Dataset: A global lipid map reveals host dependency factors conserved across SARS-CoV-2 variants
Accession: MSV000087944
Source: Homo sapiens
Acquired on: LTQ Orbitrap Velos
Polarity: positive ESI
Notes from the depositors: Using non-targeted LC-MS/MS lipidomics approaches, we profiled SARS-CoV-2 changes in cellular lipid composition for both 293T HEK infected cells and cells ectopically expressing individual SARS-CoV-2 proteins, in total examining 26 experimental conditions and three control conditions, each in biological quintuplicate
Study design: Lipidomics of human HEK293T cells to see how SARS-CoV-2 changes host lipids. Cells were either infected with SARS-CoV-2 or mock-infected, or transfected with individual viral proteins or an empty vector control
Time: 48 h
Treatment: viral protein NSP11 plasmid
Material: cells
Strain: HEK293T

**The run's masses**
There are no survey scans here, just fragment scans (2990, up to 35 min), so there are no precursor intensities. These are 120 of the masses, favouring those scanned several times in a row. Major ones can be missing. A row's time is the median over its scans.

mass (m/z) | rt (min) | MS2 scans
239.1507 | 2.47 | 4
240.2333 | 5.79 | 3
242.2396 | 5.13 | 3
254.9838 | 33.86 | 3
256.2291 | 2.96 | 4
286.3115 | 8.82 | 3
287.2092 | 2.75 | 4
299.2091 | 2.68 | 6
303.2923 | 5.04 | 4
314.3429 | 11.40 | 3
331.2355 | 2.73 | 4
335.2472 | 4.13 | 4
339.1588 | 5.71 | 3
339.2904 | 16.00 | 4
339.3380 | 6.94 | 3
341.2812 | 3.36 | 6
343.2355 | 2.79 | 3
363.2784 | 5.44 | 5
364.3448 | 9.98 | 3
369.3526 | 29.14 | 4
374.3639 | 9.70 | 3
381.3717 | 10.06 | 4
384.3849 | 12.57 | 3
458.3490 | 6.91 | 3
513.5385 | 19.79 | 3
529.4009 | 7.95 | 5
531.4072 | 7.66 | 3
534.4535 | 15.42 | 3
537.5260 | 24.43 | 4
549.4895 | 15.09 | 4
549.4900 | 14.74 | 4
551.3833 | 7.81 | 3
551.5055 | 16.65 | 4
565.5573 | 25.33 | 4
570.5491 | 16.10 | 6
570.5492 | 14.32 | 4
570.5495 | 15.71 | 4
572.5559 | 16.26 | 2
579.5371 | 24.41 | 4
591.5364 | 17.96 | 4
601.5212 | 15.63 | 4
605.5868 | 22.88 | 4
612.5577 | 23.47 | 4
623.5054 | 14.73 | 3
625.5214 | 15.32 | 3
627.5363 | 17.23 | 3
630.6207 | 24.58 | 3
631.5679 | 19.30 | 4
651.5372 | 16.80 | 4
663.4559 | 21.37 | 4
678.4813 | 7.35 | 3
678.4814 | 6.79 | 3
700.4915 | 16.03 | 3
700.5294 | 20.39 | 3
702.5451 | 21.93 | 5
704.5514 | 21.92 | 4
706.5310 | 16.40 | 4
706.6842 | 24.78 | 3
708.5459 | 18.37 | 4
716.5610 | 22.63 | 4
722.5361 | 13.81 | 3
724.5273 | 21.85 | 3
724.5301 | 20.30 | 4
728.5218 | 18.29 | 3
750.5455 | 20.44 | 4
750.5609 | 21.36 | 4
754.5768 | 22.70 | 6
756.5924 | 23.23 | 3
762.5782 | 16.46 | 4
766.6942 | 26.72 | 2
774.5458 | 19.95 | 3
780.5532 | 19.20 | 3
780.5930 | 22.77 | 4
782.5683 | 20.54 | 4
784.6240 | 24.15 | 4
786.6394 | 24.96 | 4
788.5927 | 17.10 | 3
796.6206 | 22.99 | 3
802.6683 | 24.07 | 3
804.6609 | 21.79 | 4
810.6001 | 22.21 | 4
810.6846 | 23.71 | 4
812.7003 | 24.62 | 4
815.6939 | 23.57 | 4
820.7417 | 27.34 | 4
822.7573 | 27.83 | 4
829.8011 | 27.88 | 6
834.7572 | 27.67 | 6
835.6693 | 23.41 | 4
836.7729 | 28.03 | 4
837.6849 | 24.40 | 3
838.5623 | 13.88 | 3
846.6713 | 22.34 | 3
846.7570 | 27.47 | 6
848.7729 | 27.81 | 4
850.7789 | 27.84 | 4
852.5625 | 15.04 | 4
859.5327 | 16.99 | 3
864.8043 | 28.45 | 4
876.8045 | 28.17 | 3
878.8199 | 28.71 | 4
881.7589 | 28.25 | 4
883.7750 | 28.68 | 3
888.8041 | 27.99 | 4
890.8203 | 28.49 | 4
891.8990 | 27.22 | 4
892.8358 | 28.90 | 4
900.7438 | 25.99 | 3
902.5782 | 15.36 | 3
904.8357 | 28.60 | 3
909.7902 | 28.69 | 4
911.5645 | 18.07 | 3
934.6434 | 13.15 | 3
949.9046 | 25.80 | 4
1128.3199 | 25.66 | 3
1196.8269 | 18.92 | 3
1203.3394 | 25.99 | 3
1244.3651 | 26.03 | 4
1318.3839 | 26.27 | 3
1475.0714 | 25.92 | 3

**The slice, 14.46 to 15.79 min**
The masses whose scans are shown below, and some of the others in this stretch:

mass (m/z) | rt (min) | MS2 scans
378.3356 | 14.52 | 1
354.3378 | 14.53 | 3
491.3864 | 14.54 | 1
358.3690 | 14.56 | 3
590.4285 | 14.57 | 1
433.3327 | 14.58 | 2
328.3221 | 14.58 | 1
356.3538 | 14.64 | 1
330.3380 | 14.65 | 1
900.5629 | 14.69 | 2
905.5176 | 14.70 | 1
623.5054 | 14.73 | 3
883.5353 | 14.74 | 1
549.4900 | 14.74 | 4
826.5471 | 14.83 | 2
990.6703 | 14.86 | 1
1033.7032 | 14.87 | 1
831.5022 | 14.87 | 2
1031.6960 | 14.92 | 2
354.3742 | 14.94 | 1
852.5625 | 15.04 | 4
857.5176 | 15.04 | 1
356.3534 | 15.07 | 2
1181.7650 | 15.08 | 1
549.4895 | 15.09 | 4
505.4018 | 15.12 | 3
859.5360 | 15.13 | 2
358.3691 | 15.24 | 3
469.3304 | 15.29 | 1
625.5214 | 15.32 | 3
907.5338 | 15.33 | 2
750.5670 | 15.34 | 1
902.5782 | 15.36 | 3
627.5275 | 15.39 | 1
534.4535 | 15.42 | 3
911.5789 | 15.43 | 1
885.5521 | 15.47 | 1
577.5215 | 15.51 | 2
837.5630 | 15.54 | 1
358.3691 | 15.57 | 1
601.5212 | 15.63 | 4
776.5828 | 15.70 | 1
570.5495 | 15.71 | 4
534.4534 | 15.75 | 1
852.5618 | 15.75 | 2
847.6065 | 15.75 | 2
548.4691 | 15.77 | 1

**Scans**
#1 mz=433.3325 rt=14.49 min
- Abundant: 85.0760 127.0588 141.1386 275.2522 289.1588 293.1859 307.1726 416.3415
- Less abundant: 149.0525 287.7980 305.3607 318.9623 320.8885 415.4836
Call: Ion formula probably C27H45O4+. A better scan would help confirm this. Some main peaks are unassigned, so the spectrum may be mixed.

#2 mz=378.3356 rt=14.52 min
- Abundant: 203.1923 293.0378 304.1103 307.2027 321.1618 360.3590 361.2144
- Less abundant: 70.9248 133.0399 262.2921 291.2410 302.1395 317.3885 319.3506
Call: The ion is C22H45NNaO2+. This ion alone may not settle the call. Some main peaks are unassigned, so the spectrum may be mixed.

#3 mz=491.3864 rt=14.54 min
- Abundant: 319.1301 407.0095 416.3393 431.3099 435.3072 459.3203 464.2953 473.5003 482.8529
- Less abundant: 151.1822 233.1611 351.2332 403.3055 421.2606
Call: The ion is C29H51N2O4+. A better scan would help confirm this. Some main peaks are unassigned, so the spectrum may be mixed.

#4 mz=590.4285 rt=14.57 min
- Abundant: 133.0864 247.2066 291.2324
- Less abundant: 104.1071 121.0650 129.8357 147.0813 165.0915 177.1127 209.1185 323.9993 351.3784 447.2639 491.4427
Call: [M+NH4]+ of C31H56O9; a weak lead is CCCCCCCCCc1ccc(OCCOCCOCCOCCOCCOCCOCCOCCO)cc1 or something close to it. Confidence 0.52.
Chance of each structure for C31H56O9 [M+NH4]+: CCCCCCCCCc1ccc(OCCOCCOCCOCCOCCOCCOCCOCCO)cc1, p=34%; CCC(C)CCC(CC)c1ccc(OCCOCCOCCOCCOCCOCCOCCOCCO)cc1, p=4%; CCCCCCC(C)(C)c1ccc(OCCOCCOCCOCCOCCOCCOCCOCCO)cc1, p=4%; CCCCC(CCCC)c1ccc(OCCOCCOCCOCCOCCOCCOCCOCCO)cc1, p=3%; none of these, p=55%
Peaks: 121.0650 C8H9O+; 147.0813 C10H11O+; 165.0915 C10H13O2+; 209.1185 C12H17O3+; 247.2066 C17H27O+; 291.2324 C19H31O2+

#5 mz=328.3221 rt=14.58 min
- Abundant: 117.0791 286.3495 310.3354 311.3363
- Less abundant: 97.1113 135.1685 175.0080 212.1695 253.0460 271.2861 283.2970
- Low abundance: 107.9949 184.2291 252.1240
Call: The ion is C20H42NO2+. Some main peaks are unassigned, so the spectrum may be mixed.

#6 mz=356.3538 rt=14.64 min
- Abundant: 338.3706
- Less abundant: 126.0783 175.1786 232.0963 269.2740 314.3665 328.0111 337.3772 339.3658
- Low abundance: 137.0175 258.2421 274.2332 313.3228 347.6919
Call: Ion formula probably C22H46NO2+. Some main peaks are unassigned, so the spectrum may be mixed.

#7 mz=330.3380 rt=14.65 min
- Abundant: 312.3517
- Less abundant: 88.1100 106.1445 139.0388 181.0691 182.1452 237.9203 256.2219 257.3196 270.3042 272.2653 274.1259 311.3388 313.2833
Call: Ion formula probably C20H44NO2+. Some main peaks are unassigned, so the spectrum may be mixed.

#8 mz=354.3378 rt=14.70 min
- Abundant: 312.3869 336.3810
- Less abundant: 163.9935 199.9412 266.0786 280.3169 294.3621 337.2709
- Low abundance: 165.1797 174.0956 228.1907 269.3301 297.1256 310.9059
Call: Ion formula probably C22H44NO2+. Some main peaks are unassigned, so the spectrum may be mixed.

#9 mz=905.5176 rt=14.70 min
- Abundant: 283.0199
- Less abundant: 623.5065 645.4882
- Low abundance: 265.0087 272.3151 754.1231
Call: Lipid PI 38:6 (C47H79O13P, [M+Na]+); chains and positions are not fixed. Confidence 0.96.
Peaks: 283.0199 C6H13NaO9P+; 623.5065 C41H67O4+

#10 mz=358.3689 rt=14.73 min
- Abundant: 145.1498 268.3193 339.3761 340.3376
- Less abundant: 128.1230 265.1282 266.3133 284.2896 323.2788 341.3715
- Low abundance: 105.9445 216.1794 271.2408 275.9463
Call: Ion formula probably C22H48NO2+.

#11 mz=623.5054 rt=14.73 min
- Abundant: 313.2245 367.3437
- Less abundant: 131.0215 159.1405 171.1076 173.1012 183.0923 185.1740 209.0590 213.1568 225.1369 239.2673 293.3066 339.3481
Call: The ion is C41H67O4+. A better scan would help confirm this. Some main peaks are unassigned, so the spectrum may be mixed.

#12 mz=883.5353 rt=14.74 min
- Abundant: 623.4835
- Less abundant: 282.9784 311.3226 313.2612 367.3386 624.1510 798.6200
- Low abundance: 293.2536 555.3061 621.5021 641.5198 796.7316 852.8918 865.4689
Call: Appears at about the same time as scan 9, and the two masses fit one molecule, C47H79O13P, as [M+Na]+ there and [M+H]+ here. Likely the lipid PI 38:6 (C47H79O13P, [M+H]+). A better scan would help confirm this. Confidence 0.90.

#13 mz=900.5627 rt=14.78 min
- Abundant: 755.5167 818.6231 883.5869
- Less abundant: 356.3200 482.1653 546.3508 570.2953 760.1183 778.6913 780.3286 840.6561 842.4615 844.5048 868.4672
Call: Comes out with scan 9, and the two masses fit one molecule, C47H79O13P, as [M+Na]+ there and [M+NH4]+ here. The ion is then C47H83NO13P+.

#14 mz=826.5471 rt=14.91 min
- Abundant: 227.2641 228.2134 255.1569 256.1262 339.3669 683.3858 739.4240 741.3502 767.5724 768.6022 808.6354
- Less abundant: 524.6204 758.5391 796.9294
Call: Ion formula probably C41H81NO13P+. This ion alone may not settle the call.

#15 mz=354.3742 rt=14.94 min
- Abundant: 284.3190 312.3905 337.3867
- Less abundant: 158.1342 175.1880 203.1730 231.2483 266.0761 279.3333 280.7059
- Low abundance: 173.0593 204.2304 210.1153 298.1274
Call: Ion formula probably C23H48NO+. A better scan would help confirm this. Some main peaks are unassigned, so the spectrum may be mixed.

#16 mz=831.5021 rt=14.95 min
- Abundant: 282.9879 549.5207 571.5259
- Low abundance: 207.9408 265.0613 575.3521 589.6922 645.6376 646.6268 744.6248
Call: Ion formula probably C41H77NaO13P+. A better scan would help confirm this.

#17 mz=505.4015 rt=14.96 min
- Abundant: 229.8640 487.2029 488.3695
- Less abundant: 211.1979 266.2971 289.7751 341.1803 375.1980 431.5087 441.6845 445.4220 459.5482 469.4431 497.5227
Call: Ion formula probably C30H53N2O4+. Some main peaks are unassigned, so the spectrum may be mixed.

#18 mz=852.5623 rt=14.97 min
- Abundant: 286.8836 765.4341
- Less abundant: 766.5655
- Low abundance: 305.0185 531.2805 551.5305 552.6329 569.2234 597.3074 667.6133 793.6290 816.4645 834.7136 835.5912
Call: Ion formula probably C43H83NO13P+. This ion alone may not settle the call. Some main peaks are unassigned, so the spectrum may be mixed.

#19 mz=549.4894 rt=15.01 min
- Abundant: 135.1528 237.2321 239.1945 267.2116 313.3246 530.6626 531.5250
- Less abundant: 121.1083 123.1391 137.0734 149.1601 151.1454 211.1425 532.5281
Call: The ion is C35H65O4+. A better scan would help confirm this. Some main peaks are unassigned, so the spectrum may be mixed.

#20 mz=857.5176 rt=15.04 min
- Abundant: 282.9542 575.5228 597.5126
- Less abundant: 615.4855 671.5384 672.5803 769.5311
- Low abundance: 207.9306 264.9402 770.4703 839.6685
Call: Ion formula probably C43H79NaO13P+. A better scan would help confirm this.

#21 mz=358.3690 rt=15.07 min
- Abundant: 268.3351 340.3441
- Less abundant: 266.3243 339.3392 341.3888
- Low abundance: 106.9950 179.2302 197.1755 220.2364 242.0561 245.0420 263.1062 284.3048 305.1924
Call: Ion formula probably C22H48NO2+.

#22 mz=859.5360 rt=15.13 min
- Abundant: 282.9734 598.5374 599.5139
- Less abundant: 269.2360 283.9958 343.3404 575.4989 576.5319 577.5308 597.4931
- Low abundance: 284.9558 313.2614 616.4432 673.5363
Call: Ion formula probably C50H76NaO10+. A better scan would help confirm this.

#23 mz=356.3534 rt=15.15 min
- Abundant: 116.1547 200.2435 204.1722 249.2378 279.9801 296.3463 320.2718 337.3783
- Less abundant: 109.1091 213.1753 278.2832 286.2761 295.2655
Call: The ion is C22H46NO2+. Some main peaks are unassigned, so the spectrum may be mixed.

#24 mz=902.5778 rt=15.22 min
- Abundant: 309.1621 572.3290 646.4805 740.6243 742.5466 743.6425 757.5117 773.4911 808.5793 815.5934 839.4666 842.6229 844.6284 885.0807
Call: Ion formula probably C47H85NO13P+.

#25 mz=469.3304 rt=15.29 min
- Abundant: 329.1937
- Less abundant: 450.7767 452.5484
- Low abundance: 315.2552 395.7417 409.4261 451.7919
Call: Ion formula probably C28H46NaO4+. A better scan would help confirm this. Some main peaks are unassigned, so the spectrum may be mixed.

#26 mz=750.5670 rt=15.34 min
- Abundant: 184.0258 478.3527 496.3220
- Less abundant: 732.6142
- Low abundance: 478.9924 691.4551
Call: Ion formula probably C40H81NO9P+. A better scan would help confirm this. Some main peaks are unassigned, so the spectrum may be mixed.

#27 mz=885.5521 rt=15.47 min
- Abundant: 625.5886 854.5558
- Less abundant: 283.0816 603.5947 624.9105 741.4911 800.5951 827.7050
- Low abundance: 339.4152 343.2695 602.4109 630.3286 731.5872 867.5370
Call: Ion formula probably C47H82O13P+. A better scan would help confirm this.

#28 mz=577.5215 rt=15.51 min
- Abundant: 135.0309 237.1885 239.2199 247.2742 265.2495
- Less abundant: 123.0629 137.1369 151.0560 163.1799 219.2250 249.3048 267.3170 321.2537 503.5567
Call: Ion formula probably C37H69O4+. A better scan would help confirm this. Some main peaks are unassigned, so the spectrum may be mixed.

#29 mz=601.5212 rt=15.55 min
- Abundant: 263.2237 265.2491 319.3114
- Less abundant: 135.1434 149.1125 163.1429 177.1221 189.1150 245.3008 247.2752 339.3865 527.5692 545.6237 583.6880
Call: Ion formula probably C39H69O4+. A better scan would help confirm this. Some main peaks are unassigned, so the spectrum may be mixed.

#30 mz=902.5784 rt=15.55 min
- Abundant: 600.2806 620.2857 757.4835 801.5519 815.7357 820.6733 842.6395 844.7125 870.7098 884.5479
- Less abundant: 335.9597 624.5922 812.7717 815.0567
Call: Ion formula probably C47H85NO13P+. Some main peaks are unassigned, so the spectrum may be mixed.

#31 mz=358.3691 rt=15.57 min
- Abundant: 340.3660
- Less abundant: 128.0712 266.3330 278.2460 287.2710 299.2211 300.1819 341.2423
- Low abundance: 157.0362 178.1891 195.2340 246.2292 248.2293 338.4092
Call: Ion formula probably C22H48NO2+. Some main peaks are unassigned, so the spectrum may be mixed.

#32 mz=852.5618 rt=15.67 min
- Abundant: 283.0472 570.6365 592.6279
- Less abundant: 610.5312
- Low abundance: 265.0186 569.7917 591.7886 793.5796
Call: Ion formula probably C43H83NO13P+. A better scan would help confirm this.

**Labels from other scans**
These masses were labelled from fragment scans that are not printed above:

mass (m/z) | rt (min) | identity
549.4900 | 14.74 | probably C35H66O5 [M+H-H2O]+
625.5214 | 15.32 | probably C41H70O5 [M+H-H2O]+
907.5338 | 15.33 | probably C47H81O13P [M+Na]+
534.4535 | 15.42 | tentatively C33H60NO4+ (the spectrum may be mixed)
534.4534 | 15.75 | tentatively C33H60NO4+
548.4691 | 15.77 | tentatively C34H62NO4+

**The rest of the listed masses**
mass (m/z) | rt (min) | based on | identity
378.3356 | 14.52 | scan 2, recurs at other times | probably C22H45NNaO2+ (the spectrum may be mixed) (perhaps background, or a peak's tail)
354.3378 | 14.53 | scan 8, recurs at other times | tentatively C22H44NO2+ (the spectrum may be mixed) (perhaps background, or a peak's tail)
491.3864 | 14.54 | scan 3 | probably C29H51N2O4+ (the spectrum may be mixed)
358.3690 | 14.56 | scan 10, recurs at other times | tentatively C22H48NO2+ (perhaps background, or a peak's tail)
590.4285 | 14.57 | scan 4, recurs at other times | tentatively CCCCCCCCCc1ccc(OCCOCCOCCOCCOCCOCCOCCOCCO)cc1 or an isomer, C31H56O9 [M+NH4]+, usually a lab contaminant (perhaps background, or a peak's tail)
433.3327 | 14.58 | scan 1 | tentatively C27H45O4+ (the spectrum may be mixed)
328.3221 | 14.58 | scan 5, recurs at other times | probably C20H42NO2+ (the spectrum may be mixed) (perhaps background, or a peak's tail)
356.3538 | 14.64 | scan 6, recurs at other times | tentatively C22H46NO2+ (the spectrum may be mixed) (perhaps background, or a peak's tail)
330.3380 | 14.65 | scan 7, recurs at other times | tentatively C20H44NO2+ (the spectrum may be mixed) (perhaps background, or a peak's tail)
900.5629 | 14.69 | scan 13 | tentatively C47H83NO13P+ (the spectrum may be mixed)
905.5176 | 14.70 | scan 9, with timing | probably [M+Na]+ of the molecule that gives 883.5353 (likely PI 38:6)
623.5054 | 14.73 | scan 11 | probably C41H67O4+ (the spectrum may be mixed)
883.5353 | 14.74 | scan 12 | likely PI 38:6, C47H79O13P [M+H]+
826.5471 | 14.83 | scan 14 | tentatively C41H81NO13P+
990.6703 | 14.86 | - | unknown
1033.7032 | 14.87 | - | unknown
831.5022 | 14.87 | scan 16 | tentatively C41H77NaO13P+
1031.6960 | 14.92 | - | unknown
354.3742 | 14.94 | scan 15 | tentatively C23H48NO+ (the spectrum may be mixed)
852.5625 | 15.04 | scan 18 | tentatively C43H83NO13P+ (the spectrum may be mixed)
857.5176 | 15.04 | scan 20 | tentatively C43H79NaO13P+
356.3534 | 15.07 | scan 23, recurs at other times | probably C22H46NO2+ (the spectrum may be mixed) (perhaps background, or a peak's tail)
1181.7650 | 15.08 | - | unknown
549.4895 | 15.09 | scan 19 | probably C35H65O4+ (the spectrum may be mixed)
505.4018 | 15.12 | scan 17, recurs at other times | tentatively C30H53N2O4+ (the spectrum may be mixed) (perhaps background, or a peak's tail)
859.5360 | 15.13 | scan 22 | tentatively C50H76NaO10+
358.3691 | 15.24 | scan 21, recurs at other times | tentatively C22H48NO2+ (perhaps background, or a peak's tail)
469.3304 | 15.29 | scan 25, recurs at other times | tentatively C28H46NaO4+ (the spectrum may be mixed) (perhaps background, or a peak's tail)
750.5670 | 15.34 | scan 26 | tentatively C40H81NO9P+ (the spectrum may be mixed)
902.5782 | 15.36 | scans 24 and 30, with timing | probably [M+NH4]+ of the molecule that gives 907.5338 (C47H81O13P)
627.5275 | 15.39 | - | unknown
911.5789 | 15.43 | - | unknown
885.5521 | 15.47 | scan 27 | tentatively C47H82O13P+
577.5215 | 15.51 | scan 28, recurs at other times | tentatively C37H69O4+ (the spectrum may be mixed) (perhaps background, or a peak's tail)
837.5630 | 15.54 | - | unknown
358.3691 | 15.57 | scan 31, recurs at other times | tentatively C22H48NO2+ (the spectrum may be mixed) (perhaps background, or a peak's tail)
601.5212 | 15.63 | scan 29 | tentatively C39H69O4+ (the spectrum may be mixed)
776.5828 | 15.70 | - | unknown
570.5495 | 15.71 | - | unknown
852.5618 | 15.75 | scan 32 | tentatively C43H83NO13P+
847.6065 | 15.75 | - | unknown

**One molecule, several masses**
- At 14.74 min, 2 masses probably come from one molecule, likely PI 38:6 (C47H79O13P): 883.5353 [M+H]+ and 905.5176 [M+Na]+.
- At 15.33 min, 2 masses probably come from one molecule, C47H81O13P: 907.5338 [M+Na]+ and 902.5782 [M+NH4]+.